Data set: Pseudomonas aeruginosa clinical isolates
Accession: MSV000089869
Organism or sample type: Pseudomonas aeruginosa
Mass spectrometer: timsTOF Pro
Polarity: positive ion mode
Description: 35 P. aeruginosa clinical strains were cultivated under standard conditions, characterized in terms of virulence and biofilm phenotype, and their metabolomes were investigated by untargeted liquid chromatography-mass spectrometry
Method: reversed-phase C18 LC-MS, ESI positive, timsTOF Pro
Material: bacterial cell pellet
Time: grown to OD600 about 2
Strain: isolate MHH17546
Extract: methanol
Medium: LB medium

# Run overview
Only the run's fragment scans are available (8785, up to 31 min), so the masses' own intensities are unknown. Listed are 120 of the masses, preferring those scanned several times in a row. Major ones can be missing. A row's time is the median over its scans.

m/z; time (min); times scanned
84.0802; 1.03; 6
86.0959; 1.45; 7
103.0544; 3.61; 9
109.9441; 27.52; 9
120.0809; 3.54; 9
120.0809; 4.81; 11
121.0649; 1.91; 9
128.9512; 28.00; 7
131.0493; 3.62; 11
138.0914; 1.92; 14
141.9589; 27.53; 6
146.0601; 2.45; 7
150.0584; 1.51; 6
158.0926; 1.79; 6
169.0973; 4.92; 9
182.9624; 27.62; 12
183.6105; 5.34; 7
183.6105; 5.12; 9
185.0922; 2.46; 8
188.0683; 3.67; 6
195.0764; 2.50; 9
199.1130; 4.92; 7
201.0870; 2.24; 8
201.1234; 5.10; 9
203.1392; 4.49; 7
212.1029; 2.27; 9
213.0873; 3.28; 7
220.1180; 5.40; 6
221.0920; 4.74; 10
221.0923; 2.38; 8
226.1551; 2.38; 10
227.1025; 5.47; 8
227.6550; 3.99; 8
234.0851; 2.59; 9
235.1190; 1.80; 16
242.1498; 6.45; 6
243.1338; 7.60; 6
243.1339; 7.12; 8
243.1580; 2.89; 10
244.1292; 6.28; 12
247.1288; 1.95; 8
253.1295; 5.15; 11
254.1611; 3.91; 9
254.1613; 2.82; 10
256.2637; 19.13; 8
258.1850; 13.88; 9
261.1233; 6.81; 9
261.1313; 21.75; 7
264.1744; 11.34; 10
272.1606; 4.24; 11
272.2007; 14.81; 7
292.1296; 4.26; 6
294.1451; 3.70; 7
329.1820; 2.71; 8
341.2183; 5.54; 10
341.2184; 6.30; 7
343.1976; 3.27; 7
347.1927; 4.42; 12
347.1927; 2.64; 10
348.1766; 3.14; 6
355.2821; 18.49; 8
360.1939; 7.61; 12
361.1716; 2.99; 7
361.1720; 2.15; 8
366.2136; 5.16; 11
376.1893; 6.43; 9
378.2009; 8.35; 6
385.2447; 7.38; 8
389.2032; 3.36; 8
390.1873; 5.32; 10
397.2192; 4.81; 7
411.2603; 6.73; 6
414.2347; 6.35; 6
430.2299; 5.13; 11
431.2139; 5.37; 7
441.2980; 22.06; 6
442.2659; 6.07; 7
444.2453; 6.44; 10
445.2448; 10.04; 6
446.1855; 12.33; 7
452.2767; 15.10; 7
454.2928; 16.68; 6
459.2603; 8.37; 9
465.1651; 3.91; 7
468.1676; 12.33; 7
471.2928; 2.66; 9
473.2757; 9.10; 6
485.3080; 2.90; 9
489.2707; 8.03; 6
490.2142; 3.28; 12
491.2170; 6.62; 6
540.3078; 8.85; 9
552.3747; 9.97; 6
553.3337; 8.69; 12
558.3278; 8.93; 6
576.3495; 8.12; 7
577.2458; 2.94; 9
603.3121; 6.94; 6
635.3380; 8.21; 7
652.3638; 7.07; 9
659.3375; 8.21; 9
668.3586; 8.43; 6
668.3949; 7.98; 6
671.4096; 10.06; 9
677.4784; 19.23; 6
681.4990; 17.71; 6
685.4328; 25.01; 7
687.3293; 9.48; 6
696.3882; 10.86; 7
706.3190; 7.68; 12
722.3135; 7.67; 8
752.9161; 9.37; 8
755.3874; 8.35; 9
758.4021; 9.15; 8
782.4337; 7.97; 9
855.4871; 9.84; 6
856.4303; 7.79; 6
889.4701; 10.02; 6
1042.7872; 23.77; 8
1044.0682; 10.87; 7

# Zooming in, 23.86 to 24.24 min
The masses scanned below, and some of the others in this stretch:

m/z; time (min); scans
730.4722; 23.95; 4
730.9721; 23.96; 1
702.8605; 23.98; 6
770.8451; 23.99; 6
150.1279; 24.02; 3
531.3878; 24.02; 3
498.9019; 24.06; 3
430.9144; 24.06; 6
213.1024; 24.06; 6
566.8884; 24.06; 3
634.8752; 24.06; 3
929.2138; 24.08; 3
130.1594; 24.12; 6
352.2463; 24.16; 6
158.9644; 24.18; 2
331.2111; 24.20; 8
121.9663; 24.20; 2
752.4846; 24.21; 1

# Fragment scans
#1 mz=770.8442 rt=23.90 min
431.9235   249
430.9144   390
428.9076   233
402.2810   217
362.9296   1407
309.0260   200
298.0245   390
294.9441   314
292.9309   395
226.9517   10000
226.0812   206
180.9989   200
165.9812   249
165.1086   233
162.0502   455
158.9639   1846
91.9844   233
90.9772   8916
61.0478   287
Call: Probably not a sample metabolite as such: salt cluster ion, C8H15O23P2Na10+. (p = 0.74)

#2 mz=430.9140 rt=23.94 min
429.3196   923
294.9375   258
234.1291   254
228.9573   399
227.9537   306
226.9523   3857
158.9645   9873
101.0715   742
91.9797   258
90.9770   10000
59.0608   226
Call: Likely salt cluster ion. (p = 0.84)

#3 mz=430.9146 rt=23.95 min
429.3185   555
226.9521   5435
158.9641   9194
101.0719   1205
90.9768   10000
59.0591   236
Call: Likely salt cluster ion. (p = 0.84)

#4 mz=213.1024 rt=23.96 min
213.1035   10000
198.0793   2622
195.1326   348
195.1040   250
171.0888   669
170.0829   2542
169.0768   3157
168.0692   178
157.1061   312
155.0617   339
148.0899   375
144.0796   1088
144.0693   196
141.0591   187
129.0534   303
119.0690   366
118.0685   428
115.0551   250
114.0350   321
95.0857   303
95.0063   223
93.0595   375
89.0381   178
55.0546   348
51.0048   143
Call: Likely formula C13H12N2O ([M+H]+, ion C13H13N2O+). A better scan would help confirm this. (p = 0.86).
Possible structures for C13H12N2O [M+H]+ (probability):
  Harmine, COc1ccc2c(c1)[nH]c1c(C)nccc12 (39%)
  6-Methoxyharman, COc1ccc2[nH]c3c(C)nccc3c2c1 (9%)
  7-methoxy-1-methyl-2H-pyrido[3,4-b]indole, COc1ccc2c3cc[nH]c(C)c-3nc2c1 (6%)
  none of these (46%)

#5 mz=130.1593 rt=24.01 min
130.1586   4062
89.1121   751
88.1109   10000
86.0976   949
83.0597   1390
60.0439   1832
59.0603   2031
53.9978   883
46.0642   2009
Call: The ion is C8H20N+. A better scan would help confirm this.

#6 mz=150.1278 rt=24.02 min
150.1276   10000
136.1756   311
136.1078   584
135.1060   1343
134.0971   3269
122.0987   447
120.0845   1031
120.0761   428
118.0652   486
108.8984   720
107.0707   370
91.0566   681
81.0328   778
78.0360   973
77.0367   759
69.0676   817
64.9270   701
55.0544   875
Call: Assigned product ions: 134.0971 C9H12N+, 55.0544 C4H7+. The ion is C10H16N+.

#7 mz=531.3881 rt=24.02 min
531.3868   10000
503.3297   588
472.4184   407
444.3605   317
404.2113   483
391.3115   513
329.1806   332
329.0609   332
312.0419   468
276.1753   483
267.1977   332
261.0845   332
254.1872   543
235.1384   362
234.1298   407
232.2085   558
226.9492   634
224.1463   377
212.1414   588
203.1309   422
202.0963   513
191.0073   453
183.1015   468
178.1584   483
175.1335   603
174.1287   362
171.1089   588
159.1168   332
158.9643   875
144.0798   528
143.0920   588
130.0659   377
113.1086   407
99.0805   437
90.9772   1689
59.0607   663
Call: Fragments with one fitting formula: 159.1168 C12H15+, 99.0805 C6H11O+, 59.0607 C2H7N2+.

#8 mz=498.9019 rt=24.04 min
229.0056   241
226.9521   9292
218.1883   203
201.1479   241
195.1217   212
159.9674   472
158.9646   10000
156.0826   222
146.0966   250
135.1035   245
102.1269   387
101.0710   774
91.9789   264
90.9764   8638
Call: Likely salt cluster ion. (p = 0.96)

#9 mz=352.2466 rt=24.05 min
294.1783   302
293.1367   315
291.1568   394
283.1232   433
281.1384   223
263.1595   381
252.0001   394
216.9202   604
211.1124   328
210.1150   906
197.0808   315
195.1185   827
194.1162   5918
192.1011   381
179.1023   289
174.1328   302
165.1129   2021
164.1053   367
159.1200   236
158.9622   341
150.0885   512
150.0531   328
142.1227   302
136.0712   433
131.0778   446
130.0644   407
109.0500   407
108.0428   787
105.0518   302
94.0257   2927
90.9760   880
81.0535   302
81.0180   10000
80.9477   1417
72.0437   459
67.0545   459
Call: Likely formula C18H35NO4 ([M+Na]+, ion C18H35NNaO4+). (p = 0.74).
Possible structures for C18H35NO4 [M+Na]+ (probability):
  CCCCCCCCC1OOC(CCCCCCCC(N)=O)O1 (in silico) (19%)
  none of these (81%)

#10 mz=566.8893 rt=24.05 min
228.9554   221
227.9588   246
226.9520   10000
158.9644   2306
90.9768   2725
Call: Likely salt cluster ion. (p = 0.80)

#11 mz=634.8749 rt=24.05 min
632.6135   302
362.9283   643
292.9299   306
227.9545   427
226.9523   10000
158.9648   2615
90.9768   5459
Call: Likely salt cluster ion. (p = 0.80)

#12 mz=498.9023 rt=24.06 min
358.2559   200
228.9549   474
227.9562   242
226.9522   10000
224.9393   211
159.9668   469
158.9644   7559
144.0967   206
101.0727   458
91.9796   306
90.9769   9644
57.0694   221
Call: Likely salt cluster ion. (p = 0.96)

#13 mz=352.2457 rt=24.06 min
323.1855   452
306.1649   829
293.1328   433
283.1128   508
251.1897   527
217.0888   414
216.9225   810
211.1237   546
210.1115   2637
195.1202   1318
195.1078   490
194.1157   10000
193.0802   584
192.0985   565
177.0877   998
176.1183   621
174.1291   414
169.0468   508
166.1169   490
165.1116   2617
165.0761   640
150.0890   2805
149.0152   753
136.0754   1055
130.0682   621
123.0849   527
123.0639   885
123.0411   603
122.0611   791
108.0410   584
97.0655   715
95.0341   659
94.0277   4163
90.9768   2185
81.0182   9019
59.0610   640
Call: Likely formula C18H35NO4 ([M+Na]+, ion C18H35NNaO4+). A better scan would help confirm this. (p = 0.70).
Possible structures for C18H35NO4 [M+Na]+ (probability):
  CCCCCCCCC1OOC(CCCCCCCC(N)=O)O1 (in silico) (11%)
  none of these (89%)

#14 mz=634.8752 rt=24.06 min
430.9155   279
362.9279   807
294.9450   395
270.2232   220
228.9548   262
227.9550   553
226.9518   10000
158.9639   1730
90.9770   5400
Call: Likely salt cluster ion. (p = 0.80)

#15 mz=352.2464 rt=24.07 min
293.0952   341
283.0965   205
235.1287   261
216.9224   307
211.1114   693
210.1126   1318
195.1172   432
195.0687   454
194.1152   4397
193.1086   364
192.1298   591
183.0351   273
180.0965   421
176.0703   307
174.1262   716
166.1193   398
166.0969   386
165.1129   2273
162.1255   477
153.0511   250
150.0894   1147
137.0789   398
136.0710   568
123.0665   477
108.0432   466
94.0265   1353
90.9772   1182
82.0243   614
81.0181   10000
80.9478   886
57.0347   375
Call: Likely formula C18H35NO4 ([M+Na]+, ion C18H35NNaO4+). (p = 0.74).
Possible structures for C18H35NO4 [M+Na]+ (probability):
  CCCCCCCCC1OOC(CCCCCCCC(N)=O)O1 (in silico) (19%)
  none of these (81%)

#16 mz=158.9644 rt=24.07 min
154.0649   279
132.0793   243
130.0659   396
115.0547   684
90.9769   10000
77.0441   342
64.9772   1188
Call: Likely salt cluster ion. (p = 0.80)

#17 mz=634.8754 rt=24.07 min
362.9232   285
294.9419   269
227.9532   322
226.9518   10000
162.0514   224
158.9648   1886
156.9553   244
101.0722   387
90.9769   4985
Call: Likely salt cluster ion. (p = 0.80)

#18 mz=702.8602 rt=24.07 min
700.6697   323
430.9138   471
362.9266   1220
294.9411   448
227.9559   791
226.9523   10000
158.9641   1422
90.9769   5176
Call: Likely salt cluster ion. A better scan would help confirm this. (p = 0.70)

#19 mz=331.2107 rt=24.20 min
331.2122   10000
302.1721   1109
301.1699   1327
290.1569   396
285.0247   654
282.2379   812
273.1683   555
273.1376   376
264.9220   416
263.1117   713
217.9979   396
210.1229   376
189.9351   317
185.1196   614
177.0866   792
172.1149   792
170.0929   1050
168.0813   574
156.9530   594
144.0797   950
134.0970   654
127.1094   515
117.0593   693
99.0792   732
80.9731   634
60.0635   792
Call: Fragments with one fitting formula: 134.0970 C9H12N+.

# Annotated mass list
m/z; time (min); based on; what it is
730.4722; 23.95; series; likely a PEG-type polymer or detergent, in a series with steps of C2H4O
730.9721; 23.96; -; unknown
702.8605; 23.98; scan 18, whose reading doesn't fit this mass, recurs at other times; unknown (perhaps background, or a peak's tail)
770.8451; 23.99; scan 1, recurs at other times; probably a salt cluster ion (perhaps background, or a peak's tail)
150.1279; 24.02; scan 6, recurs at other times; probably C10H16N+ (perhaps background, or a peak's tail)
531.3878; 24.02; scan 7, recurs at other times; unknown (perhaps background, or a peak's tail)
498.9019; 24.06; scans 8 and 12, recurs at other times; probably a salt cluster ion (perhaps background, or a peak's tail)
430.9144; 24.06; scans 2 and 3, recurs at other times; probably a salt cluster ion (perhaps background, or a peak's tail)
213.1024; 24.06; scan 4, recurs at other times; probably C13H12N2O [M+H]+ (perhaps background, or a peak's tail)
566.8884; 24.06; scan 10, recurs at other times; probably a salt cluster ion (perhaps background, or a peak's tail)
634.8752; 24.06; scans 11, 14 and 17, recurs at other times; probably a salt cluster ion (perhaps background, or a peak's tail)
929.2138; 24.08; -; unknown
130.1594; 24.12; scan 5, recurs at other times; probably C8H20N+ (perhaps background, or a peak's tail)
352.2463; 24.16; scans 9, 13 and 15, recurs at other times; probably C18H35NO4 [M+Na]+ (perhaps background, or a peak's tail)
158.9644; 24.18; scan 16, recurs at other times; probably a salt cluster ion (perhaps background, or a peak's tail)
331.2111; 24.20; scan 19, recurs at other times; unknown (perhaps background, or a peak's tail)
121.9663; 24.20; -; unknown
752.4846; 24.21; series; likely a PEG-type polymer or detergent, in a series with steps of C2H4O